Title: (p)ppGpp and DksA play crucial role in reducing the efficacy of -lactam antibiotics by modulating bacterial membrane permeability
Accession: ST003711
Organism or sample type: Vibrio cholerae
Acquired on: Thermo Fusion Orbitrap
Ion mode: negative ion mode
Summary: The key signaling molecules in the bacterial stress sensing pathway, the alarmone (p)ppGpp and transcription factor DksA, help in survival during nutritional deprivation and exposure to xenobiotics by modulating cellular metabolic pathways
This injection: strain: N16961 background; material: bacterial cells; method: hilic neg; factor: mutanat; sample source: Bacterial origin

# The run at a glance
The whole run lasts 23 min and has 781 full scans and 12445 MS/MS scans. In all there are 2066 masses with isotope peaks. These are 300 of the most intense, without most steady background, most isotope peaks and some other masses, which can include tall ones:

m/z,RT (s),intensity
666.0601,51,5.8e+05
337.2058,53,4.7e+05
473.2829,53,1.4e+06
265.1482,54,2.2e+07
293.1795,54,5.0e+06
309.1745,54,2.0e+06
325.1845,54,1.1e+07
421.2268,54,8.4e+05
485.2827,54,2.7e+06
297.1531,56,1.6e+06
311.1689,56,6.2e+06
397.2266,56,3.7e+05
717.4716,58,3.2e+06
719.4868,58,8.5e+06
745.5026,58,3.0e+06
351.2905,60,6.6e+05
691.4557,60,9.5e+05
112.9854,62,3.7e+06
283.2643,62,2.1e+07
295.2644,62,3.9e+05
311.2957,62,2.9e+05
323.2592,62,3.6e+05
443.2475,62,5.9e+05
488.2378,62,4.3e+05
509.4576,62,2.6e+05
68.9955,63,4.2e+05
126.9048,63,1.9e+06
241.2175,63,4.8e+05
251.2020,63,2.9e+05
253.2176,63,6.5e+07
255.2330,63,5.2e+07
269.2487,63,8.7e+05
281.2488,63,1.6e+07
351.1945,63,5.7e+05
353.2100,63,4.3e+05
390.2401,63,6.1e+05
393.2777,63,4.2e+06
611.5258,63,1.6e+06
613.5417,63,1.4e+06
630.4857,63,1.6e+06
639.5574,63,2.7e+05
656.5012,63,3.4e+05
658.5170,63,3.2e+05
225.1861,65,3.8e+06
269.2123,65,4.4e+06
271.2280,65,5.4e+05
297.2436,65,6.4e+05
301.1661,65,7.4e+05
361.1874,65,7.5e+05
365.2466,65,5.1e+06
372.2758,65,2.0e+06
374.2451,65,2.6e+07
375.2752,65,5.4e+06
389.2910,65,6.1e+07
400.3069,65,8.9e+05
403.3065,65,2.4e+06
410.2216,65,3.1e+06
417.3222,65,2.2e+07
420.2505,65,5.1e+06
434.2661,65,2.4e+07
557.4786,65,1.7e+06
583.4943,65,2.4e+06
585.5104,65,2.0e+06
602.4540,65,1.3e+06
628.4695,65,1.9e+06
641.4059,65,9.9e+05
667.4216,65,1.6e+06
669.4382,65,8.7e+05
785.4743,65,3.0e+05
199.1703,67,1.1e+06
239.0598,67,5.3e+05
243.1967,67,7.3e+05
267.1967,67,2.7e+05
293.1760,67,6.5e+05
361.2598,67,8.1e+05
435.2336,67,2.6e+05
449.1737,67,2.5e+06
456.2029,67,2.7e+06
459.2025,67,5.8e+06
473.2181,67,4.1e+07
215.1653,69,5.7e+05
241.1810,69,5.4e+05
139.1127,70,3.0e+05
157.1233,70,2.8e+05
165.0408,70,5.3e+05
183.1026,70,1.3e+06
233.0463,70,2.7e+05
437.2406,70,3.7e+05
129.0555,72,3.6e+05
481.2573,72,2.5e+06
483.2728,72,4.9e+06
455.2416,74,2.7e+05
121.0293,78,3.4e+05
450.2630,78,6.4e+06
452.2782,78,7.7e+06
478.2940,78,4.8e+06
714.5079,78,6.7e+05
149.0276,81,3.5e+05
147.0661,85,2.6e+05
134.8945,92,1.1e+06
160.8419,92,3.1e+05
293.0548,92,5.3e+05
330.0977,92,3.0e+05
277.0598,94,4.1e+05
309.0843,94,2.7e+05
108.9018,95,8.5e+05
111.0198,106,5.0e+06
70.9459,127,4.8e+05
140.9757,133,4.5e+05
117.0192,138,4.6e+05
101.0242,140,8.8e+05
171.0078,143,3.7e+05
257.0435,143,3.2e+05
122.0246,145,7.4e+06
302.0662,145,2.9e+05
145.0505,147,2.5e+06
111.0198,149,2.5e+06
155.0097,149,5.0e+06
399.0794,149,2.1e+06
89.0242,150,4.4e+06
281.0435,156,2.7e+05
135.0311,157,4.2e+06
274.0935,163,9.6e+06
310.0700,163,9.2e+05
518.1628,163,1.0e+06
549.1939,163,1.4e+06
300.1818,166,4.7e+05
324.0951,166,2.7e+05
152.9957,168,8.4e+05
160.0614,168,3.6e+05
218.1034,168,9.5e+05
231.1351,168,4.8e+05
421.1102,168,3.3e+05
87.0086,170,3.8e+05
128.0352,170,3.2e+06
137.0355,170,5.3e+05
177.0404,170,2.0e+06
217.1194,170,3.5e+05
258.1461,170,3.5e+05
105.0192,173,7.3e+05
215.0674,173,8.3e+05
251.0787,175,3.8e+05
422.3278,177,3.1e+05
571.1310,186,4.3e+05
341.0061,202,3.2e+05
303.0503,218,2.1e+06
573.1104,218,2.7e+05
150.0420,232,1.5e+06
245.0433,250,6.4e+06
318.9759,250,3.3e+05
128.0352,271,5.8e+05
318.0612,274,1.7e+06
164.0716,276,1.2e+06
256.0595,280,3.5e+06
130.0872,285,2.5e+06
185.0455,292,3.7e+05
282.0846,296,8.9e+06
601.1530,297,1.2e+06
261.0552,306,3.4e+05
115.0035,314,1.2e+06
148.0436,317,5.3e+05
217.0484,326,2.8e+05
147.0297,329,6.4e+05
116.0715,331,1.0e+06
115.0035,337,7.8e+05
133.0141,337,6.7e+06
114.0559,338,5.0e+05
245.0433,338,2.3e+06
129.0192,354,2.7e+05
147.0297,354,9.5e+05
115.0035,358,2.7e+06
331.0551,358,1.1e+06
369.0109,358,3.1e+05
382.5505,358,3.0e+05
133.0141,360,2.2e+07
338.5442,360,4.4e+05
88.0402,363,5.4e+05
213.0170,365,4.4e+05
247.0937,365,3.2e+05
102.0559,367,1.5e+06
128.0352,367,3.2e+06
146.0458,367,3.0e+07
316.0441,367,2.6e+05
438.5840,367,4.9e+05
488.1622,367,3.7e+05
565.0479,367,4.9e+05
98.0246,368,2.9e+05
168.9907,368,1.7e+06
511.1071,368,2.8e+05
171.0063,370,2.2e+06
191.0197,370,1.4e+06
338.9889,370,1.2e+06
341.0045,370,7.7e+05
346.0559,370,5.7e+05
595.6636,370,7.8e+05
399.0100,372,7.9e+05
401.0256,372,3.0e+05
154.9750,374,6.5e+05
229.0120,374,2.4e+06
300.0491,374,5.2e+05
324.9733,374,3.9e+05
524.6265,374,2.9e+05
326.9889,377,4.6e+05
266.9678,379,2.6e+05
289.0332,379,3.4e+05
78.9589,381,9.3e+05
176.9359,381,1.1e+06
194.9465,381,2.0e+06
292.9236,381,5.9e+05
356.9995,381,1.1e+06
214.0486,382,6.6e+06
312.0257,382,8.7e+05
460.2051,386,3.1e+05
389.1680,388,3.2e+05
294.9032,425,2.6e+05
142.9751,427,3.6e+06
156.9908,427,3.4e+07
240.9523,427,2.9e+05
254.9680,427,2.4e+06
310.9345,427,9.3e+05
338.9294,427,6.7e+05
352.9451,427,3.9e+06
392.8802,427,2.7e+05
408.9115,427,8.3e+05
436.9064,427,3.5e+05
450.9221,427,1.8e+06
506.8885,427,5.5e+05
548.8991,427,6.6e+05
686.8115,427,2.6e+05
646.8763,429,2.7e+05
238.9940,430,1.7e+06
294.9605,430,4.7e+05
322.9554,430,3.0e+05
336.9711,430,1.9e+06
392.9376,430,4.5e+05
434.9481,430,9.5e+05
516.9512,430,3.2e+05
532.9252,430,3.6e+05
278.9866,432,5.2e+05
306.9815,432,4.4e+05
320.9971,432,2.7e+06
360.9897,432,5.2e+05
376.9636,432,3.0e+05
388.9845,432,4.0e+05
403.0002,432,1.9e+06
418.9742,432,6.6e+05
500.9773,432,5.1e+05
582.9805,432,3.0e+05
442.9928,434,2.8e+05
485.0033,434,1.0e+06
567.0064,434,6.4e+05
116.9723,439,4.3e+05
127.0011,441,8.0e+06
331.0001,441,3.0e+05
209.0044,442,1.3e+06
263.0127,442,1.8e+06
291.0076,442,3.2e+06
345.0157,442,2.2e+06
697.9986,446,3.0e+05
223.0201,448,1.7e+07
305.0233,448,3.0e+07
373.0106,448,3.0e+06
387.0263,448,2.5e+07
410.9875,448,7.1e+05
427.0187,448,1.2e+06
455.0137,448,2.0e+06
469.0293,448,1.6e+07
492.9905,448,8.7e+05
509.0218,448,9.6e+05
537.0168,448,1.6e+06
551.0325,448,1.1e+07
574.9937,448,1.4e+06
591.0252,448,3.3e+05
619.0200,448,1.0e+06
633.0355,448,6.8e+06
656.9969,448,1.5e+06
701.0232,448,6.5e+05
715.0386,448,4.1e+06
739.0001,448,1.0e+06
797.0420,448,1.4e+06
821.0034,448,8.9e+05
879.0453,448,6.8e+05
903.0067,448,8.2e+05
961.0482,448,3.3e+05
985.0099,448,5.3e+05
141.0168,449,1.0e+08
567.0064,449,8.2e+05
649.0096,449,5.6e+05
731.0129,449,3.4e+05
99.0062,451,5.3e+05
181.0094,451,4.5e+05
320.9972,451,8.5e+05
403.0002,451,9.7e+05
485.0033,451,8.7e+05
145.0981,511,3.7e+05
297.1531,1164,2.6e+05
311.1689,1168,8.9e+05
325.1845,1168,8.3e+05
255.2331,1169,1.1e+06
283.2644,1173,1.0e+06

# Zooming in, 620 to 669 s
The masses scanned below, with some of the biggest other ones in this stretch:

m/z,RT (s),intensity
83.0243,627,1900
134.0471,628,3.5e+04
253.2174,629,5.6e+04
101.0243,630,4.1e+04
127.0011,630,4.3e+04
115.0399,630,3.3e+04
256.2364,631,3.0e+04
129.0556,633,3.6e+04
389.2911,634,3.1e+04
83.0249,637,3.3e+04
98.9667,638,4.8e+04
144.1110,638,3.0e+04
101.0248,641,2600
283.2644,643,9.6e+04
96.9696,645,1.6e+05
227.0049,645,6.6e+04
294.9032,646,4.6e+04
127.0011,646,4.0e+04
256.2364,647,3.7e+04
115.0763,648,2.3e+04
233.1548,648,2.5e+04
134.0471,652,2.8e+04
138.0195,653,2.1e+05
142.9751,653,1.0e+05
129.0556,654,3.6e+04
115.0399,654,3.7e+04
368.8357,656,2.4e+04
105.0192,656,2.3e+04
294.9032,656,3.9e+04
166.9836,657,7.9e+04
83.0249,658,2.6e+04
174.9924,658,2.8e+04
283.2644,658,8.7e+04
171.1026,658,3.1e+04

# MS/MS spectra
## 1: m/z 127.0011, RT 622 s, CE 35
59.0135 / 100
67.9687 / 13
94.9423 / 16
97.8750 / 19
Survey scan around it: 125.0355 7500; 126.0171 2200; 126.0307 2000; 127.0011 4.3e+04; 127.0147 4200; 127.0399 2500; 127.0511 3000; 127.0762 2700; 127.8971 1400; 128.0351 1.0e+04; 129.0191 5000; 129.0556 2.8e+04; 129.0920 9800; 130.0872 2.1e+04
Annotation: Likely formula C3H6O4 ([M+Na-2H]-, ion C3H4NaO4-). Another ion of the same compound would help confirm this. Estimated probability 0.79.
Peaks:
  59.0135 C2H3O2- (CHNaO2 lost)

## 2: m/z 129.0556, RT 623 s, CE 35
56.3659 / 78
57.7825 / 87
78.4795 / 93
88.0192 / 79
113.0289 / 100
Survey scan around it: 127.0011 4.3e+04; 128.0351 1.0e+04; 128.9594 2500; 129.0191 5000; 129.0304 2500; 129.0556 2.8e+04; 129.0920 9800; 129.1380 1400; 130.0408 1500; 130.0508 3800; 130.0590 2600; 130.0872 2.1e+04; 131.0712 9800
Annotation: The ion is C6H9O3-. This scan alone may not settle the call. Much of the strong signal is not assigned to this ion.

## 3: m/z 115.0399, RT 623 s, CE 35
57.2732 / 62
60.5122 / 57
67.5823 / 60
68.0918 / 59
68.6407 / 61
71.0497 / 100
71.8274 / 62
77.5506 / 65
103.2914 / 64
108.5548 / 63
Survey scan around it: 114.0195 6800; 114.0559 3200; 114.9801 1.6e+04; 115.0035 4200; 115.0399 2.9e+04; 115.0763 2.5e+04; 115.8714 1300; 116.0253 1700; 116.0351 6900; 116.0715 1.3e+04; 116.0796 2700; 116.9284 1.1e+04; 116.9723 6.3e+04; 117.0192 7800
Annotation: Ion formula probably C5H7O3-. This scan alone may not settle the call. Much of the strong signal is not assigned to this ion. The spectrum may be mixed.

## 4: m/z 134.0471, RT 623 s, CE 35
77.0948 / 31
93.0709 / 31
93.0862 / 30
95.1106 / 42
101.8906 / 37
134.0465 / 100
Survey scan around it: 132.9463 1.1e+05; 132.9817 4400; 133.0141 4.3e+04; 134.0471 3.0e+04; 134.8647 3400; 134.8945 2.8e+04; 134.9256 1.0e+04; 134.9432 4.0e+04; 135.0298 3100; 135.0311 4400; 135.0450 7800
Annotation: Ion formula probably C5H4N5-. This scan alone may not settle the call. Much of the strong signal is not assigned to this ion.

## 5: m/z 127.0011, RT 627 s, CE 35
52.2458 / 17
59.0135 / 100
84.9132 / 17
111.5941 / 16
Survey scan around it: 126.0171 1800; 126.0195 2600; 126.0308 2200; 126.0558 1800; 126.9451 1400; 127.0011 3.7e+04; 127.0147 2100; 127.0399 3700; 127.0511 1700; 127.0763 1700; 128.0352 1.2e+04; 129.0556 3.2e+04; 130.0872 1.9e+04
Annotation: Ion formula probably C3H4NaO4-. Another ion of the same compound would help confirm this. Estimated probability 0.65.
Peaks:
  59.0135 C2H3O2- (CHNaO2 lost)

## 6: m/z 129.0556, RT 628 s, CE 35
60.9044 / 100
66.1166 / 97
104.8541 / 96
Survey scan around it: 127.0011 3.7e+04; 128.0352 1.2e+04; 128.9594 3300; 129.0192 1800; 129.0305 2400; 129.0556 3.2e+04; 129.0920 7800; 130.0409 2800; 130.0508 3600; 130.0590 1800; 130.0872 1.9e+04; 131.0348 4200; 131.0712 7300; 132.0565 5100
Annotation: The ion is C6H9O3-. This scan alone may not settle the call. Much of the strong signal is not assigned to this ion.

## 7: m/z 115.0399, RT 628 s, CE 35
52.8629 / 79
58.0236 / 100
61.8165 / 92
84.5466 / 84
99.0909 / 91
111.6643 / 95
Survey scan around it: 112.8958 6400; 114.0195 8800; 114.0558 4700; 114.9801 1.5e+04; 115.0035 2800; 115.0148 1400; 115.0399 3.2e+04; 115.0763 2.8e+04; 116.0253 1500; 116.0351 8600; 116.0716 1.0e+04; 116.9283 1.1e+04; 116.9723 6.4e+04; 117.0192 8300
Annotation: Ion formula probably C5H7O3-. This scan alone may not settle the call. Much of the strong signal is not assigned to this ion. The spectrum may be mixed.

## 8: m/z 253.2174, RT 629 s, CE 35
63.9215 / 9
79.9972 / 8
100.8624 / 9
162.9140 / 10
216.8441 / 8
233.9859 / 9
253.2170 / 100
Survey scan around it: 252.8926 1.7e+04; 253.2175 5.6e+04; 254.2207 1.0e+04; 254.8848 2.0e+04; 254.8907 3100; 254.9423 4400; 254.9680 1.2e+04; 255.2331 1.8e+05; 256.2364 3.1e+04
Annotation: Ion formula probably C16H29O2-.

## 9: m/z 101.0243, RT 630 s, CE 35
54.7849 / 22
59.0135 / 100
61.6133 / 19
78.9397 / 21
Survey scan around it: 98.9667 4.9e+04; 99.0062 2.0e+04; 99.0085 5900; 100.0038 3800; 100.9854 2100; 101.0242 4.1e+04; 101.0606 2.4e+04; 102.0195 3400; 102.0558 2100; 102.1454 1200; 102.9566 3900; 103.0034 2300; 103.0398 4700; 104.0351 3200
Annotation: Likely formula C4H6O3 ([M-H]-, ion C4H5O3-). This scan alone may not settle the call. Estimated probability 0.91.
Possible structures for C4H6O3 [M-H]- (probability):
  Acetic anhydride, CC(=O)OC(C)=O (18%)
  3,4-dihydroxybut-3-en-2-one, CC(=O)C(O)=CO (15%)
  Methyl pyruvate, COC(=O)C(C)=O (3%)
  something else (64%)
Peaks:
  59.0135 C2H3O2- (C2H2O lost)

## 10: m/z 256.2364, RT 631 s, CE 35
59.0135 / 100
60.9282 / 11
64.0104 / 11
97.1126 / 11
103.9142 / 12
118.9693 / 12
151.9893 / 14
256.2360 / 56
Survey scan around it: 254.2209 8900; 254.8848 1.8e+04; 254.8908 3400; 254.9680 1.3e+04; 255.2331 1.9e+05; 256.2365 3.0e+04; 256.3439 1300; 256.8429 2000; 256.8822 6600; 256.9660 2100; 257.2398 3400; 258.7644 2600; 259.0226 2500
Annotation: The ion is C16H31O2-. What was isolated is the M+1 isotope of that ion. Estimated probability 0.98.

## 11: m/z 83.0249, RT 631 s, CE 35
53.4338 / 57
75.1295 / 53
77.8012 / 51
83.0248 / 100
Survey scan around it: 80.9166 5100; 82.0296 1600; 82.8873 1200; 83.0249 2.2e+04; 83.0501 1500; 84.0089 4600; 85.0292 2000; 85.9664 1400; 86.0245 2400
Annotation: Ion formula probably C3H3N2O-. This scan alone may not settle the call. Much of the strong signal is not assigned to this ion.

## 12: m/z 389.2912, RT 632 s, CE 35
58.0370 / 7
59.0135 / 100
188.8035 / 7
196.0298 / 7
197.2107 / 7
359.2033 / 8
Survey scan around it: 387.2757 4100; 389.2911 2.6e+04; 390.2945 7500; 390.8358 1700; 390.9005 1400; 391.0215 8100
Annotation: Ion formula probably C21H41O6-. Estimated probability 0.73.
Peaks:
  59.0135 C2H3O2-

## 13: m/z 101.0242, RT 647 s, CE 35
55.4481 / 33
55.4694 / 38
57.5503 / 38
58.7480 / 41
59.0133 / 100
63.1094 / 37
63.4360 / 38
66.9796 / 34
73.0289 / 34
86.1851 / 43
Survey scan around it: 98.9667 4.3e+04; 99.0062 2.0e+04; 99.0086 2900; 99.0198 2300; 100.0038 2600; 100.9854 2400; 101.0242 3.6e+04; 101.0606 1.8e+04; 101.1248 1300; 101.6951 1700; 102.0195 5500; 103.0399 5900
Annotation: Ion formula probably C4H5O3-. Much of the strong signal is not assigned to this ion.

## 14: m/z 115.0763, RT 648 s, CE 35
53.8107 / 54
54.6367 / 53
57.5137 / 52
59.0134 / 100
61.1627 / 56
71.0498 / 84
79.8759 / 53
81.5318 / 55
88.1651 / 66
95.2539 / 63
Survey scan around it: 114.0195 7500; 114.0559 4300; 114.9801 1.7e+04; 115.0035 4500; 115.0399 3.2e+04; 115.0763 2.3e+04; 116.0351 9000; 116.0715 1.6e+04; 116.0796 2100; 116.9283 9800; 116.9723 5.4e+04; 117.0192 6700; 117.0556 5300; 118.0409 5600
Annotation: Likely formula C6H12O2 ([M-H]-, ion C6H11O2-). Much of the strong signal is not assigned to this ion. The spectrum may be mixed.

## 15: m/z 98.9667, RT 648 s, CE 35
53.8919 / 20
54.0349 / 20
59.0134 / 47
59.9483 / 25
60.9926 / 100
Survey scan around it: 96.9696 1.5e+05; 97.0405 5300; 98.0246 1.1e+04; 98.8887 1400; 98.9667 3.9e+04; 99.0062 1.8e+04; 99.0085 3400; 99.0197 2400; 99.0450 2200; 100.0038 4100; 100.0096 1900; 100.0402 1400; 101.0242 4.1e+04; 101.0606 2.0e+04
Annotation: No formula scored well. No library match.

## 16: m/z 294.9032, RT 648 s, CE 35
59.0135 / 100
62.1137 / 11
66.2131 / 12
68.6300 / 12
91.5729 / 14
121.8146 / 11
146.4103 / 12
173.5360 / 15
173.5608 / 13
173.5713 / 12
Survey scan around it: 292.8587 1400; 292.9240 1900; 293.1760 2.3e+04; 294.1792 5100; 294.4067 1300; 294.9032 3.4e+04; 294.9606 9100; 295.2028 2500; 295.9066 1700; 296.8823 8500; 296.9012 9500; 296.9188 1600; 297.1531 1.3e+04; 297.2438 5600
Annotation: Reads as salt cluster ion (C4H6O8ClK2-). Estimated probability 0.97.

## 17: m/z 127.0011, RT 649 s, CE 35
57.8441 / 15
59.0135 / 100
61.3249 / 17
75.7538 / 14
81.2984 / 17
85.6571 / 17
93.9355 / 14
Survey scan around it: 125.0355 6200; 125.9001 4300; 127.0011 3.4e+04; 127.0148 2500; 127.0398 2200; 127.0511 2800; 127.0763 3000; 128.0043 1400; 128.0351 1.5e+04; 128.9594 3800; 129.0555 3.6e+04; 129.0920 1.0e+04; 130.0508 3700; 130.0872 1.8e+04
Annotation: Likely formula C3H6O4 ([M+Na-2H]-, ion C3H4NaO4-). Another ion of the same compound would help confirm this. Estimated probability 0.74.
Peaks:
  59.0135 C2H3O2- (CHNaO2 lost)

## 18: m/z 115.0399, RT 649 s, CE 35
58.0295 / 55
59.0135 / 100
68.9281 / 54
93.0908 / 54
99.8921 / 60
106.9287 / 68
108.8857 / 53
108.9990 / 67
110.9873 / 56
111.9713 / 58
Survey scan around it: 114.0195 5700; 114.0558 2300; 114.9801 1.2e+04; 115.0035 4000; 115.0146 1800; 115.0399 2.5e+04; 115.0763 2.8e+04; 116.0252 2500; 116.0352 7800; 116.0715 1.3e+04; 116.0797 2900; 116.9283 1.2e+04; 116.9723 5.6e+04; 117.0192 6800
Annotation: Ion formula probably C5H7O3-. Much of the strong signal is not assigned to this ion. The spectrum may be mixed.

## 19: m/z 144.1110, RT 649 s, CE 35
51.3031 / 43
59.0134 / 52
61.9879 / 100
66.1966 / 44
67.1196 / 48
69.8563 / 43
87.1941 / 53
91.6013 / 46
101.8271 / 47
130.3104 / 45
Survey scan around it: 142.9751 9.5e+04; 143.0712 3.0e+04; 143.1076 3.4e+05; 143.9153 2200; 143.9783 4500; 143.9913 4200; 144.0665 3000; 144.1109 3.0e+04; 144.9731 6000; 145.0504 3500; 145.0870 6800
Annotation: Ion formula probably C8H15O2-. What was isolated is the M+1 isotope of that ion.

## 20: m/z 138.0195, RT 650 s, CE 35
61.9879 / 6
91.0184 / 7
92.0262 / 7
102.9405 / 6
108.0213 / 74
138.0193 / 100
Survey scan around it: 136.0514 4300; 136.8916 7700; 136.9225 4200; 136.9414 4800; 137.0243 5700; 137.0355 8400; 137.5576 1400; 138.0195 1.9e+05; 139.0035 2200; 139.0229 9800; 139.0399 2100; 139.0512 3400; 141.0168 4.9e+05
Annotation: Likely formula C6H5NO3 ([M-H]-, ion C6H4NO3-).

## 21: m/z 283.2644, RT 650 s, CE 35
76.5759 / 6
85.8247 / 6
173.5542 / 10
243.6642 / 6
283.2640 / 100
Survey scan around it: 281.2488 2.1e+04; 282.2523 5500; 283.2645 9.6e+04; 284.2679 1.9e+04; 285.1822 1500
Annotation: The ion is C18H35O2-. This scan alone may not settle the call.

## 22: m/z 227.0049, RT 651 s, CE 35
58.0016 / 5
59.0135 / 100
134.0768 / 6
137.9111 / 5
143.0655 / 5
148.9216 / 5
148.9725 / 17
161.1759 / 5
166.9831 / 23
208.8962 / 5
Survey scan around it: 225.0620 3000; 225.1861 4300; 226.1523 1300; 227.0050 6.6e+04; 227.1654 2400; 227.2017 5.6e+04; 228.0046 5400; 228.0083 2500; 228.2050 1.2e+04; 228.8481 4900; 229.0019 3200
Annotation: Precursor loses C2H4O2 to 166.9831. No formula scored well. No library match.

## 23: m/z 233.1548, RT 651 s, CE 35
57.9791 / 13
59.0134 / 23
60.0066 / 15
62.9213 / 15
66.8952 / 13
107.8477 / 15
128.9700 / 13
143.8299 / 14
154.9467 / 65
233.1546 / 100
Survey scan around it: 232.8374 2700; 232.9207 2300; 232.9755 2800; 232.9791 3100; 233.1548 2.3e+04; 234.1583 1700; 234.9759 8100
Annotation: The ion is C15H21O2-. This scan alone may not settle the call. Much of the strong signal is not assigned to this ion.

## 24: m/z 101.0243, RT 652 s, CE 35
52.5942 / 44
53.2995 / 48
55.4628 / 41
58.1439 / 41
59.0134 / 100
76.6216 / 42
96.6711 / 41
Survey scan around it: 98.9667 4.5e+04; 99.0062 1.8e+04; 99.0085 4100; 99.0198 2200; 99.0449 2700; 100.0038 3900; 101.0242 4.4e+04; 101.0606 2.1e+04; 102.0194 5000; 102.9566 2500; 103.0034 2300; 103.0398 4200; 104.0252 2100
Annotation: The ion is C4H5O3-. This scan alone may not settle the call. Much of the strong signal is not assigned to this ion.

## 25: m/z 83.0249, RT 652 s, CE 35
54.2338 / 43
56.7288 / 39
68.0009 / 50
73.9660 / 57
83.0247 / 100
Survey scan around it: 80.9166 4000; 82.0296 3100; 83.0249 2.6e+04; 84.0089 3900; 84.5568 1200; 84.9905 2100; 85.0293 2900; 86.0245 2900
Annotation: Ion formula probably C3H3N2O-.

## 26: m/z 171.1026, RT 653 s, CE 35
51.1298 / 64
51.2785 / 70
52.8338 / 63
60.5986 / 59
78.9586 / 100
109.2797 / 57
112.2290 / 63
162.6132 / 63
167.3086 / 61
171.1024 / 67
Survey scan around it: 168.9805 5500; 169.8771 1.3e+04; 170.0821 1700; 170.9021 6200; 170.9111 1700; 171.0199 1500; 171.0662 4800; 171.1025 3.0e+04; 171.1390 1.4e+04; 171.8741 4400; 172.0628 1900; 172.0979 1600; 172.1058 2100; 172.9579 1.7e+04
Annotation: Ion formula probably C9H15O3-. This scan alone may not settle the call. Much of the strong signal is not assigned to this ion.

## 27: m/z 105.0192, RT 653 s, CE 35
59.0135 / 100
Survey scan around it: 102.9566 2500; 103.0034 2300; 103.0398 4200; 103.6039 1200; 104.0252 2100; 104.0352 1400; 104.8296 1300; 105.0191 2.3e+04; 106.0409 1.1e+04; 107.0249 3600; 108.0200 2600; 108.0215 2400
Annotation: The ion is C3H5O4-. This scan alone may not settle the call. Estimated probability 0.98.
Peaks:
  59.0135 C2H3O2- (CH2O2 lost)

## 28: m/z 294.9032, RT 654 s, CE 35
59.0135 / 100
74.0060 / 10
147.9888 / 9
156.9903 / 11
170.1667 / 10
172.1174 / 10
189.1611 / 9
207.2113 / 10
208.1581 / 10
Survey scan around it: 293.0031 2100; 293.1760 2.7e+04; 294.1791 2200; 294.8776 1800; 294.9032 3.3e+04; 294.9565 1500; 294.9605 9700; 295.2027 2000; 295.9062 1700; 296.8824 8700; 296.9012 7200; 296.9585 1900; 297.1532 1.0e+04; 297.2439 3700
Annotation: Reads as salt cluster ion (C4H6O8ClK2-). This scan alone may not settle the call. Estimated probability 0.95.

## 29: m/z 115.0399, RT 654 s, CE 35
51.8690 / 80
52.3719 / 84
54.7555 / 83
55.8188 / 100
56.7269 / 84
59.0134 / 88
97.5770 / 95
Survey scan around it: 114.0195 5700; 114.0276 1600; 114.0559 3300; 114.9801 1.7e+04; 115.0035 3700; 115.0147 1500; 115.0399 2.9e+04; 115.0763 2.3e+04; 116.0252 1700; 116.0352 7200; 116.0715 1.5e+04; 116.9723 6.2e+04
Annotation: The ion is C5H7O3-. This scan alone may not settle the call. Much of the strong signal is not assigned to this ion. The spectrum may be mixed.

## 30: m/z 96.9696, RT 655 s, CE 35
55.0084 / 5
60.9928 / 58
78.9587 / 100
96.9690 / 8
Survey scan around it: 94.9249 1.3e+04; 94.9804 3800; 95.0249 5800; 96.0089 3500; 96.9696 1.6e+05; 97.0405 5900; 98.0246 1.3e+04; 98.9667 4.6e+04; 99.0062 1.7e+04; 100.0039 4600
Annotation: Likely formula CH3ClO3 ([M-H]-, ion CH2ClO3-). This scan alone may not settle the call. Estimated probability 0.75.
Possible structures (probability):
  chloromethanetriol, OC(O)(O)Cl as [M-H]- (22%)
  Carbonic acid, O=C(O)O as [M+Cl]- (6%)
  something else (72%)
Peaks:
  60.9928 CHO3- (HCl lost)
  78.9587 CClO2- (H2O lost)
  96.9690 CH2ClO3- precursor

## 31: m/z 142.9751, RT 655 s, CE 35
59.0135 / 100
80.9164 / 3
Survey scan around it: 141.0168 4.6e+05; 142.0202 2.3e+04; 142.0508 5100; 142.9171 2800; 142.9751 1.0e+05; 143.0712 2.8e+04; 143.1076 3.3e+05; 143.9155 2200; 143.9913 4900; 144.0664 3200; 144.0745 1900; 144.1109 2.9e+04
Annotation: Ion formula probably C2H4ClO5-. Another ion of the same compound would help confirm this. Estimated probability 0.62. The spectrum may be mixed.

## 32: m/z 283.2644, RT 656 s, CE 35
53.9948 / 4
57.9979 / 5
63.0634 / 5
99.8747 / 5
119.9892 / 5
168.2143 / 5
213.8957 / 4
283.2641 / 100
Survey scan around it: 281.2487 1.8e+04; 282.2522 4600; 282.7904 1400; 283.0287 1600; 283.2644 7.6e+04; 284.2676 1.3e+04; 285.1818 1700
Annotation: Ion formula probably C18H35O2-.

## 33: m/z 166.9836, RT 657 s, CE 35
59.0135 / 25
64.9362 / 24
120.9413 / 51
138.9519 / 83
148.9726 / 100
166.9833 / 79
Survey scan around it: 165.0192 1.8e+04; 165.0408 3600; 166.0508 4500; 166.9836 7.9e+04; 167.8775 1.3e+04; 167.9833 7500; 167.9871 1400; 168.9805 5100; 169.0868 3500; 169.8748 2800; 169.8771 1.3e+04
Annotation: Likely inorganic or metal-containing ion. Estimated probability 0.65.

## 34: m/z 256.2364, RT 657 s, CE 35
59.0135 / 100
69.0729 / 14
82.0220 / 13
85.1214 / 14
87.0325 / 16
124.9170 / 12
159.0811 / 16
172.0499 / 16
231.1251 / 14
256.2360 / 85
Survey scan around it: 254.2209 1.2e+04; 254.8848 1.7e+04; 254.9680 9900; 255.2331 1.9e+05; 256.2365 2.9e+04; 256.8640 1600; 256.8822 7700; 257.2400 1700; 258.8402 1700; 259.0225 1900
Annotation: The ion is C16H31O2-. What was isolated is the M+1 isotope of that ion.

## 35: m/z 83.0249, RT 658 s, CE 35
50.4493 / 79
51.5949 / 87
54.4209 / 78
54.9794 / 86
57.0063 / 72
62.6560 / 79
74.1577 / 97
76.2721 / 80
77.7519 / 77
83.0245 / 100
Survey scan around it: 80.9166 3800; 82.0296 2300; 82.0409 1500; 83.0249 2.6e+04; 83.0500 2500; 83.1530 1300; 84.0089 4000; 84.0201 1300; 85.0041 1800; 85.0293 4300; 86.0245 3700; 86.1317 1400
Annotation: Ion formula probably C3H3N2O-. This scan alone may not settle the call. Much of the strong signal is not assigned to this ion.

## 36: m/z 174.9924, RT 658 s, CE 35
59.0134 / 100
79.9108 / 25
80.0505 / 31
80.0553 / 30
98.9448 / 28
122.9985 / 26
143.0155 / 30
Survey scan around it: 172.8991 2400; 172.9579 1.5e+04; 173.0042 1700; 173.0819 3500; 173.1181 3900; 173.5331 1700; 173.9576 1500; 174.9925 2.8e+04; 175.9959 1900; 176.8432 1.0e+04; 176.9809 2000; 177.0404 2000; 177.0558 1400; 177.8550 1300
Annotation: No formula scored well. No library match.

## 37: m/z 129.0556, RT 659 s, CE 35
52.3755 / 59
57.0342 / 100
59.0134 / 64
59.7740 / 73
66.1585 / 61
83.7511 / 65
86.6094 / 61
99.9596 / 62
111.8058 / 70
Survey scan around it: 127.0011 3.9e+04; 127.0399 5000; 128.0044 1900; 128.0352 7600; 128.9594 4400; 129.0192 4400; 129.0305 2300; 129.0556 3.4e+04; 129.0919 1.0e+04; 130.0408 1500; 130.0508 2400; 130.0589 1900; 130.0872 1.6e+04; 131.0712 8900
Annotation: The ion is C6H9O3-. Much of the strong signal is not assigned to this ion.

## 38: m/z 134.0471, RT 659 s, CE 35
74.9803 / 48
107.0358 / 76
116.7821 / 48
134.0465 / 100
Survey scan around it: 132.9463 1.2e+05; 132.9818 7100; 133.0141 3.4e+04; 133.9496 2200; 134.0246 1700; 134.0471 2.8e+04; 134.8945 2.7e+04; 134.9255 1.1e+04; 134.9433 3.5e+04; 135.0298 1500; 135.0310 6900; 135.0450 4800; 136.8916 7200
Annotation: The ion is C5H4N5-. This scan alone may not settle the call.

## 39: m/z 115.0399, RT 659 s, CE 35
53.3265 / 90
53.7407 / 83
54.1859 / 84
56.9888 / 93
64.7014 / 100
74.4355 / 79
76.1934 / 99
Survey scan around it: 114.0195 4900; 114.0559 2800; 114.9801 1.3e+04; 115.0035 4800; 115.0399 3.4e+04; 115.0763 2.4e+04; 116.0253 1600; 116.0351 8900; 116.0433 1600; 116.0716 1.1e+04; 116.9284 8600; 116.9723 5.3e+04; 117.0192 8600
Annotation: The ion is C5H7O3-. This scan alone may not settle the call. Much of the strong signal is not assigned to this ion. The spectrum may be mixed.

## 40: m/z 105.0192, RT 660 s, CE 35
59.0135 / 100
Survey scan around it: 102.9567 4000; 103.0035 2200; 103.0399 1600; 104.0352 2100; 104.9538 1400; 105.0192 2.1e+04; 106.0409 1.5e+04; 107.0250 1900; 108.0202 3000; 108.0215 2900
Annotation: The ion is C3H5O4-. This scan alone may not settle the call. Estimated probability 0.98.
Peaks:
  59.0135 C2H3O2- (CH2O2 lost)

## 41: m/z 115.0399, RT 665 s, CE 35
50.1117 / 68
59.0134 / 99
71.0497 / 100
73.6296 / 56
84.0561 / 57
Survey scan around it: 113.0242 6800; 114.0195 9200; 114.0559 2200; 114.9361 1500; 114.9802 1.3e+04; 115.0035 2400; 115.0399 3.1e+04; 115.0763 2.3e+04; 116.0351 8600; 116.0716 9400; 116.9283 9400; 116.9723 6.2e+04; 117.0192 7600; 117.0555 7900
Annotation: Likely formula C5H8O3 ([M-H]-, ion C5H7O3-). Estimated probability 0.80. The spectrum may be mixed.
Possible structures for C5H8O3 [M-H]- (probability):
  5-oxopentanoate, O=CCCCC(=O)O (25%)
  2-(1-hydroxycyclopropyl)acetic acid, O=C(O)CC1(O)CC1 (9%)
  3-hydroxypent-3-enoic acid, CC=C(O)CC(=O)O (6%)
  Ethyl pyruvate, CCOC(=O)C(C)=O (4%)
  alpha-Ketoisovaleric acid, CC(C)C(=O)C(=O)O (3%)
  something else (53%)
Peaks:
  59.0134 C2H3O2- (C3H4O lost)
  71.0497 C4H7O- (CO2 lost)

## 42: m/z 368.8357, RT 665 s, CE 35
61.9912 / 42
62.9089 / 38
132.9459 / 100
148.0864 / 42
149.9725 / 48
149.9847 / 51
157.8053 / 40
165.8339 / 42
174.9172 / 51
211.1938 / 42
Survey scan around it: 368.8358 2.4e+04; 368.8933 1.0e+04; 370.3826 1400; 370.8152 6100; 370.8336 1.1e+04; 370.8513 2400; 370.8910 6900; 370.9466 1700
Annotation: Likely inorganic or metal-containing ion. Estimated probability 0.65.

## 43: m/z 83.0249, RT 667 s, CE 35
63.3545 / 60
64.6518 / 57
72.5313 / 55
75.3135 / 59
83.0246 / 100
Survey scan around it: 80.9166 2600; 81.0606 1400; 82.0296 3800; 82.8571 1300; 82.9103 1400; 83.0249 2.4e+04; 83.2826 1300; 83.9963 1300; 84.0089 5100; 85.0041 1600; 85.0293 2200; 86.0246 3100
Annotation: Ion formula probably C3H3N2O-. This scan alone may not settle the call. Much of the strong signal is not assigned to this ion.

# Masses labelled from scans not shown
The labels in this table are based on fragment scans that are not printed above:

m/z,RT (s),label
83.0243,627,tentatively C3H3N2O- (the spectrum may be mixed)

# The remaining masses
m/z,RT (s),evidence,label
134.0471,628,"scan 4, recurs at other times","tentatively C5H4N5- (the spectrum may be mixed) (perhaps background, or a peak's tail)"
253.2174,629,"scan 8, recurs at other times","tentatively C16H29O2- (perhaps background, or a peak's tail)"
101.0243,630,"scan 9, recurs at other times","probably C4H6O3 [M-H]- (perhaps background, or a peak's tail)"
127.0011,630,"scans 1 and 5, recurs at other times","probably C3H6O4 [M+Na-2H]- (perhaps background, or a peak's tail)"
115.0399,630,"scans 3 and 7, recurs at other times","tentatively C5H7O3- (the spectrum may be mixed) (perhaps background, or a peak's tail)"
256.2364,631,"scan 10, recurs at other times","perhaps an isotope peak of C16H31O2- (perhaps background, or a peak's tail)"
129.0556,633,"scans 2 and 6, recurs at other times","probably C6H9O3- (the spectrum may be mixed) (perhaps background, or a peak's tail)"
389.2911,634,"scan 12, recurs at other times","tentatively C21H41O6- (perhaps background, or a peak's tail)"
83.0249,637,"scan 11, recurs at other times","tentatively C3H3N2O- (the spectrum may be mixed) (perhaps background, or a peak's tail)"
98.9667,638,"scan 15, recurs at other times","no label (perhaps background, or a peak's tail)"
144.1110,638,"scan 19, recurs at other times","perhaps an isotope peak of C8H15O2- (perhaps background, or a peak's tail)"
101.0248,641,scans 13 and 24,tentatively C4H5O3- (the spectrum may be mixed)
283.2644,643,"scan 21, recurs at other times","probably C18H35O2- (perhaps background, or a peak's tail)"
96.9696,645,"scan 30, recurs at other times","probably CH3ClO3 [M-H]- (perhaps background, or a peak's tail)"
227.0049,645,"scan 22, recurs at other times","no label (perhaps background, or a peak's tail)"
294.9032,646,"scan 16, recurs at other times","probably a salt cluster ion (perhaps background, or a peak's tail)"
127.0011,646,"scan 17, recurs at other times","probably C3H6O4 [M+Na-2H]- (perhaps background, or a peak's tail)"
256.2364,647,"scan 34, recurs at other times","perhaps an isotope peak of C16H31O2- (perhaps background, or a peak's tail)"
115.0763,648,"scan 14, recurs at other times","probably C6H12O2 [M-H]- (the spectrum may be mixed) (perhaps background, or a peak's tail)"
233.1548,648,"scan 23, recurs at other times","probably C15H21O2- (the spectrum may be mixed) (perhaps background, or a peak's tail)"
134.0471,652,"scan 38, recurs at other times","probably C5H4N5- (perhaps background, or a peak's tail)"
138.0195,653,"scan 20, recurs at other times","probably C6H5NO3 [M-H]- (perhaps background, or a peak's tail)"
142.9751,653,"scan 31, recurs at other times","tentatively C2H4ClO5- (the spectrum may be mixed) (perhaps background, or a peak's tail)"
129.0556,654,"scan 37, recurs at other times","probably C6H9O3- (the spectrum may be mixed) (perhaps background, or a peak's tail)"
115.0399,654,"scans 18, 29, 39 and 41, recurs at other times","probably C5H8O3 [M-H]- (the spectrum may be mixed) (perhaps background, or a peak's tail)"
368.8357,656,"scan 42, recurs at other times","probably an inorganic or metal-containing ion (perhaps background, or a peak's tail)"
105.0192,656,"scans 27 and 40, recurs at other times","probably C3H5O4- (perhaps background, or a peak's tail)"
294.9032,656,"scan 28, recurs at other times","probably a salt cluster ion (perhaps background, or a peak's tail)"
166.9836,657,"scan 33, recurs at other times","probably an inorganic or metal-containing ion (perhaps background, or a peak's tail)"
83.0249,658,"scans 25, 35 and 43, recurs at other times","tentatively C3H3N2O- (perhaps background, or a peak's tail)"
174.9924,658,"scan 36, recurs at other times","no label (perhaps background, or a peak's tail)"
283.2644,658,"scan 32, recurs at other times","tentatively C18H35O2- (perhaps background, or a peak's tail)"
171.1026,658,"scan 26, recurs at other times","tentatively C9H15O3- (the spectrum may be mixed) (perhaps background, or a peak's tail)"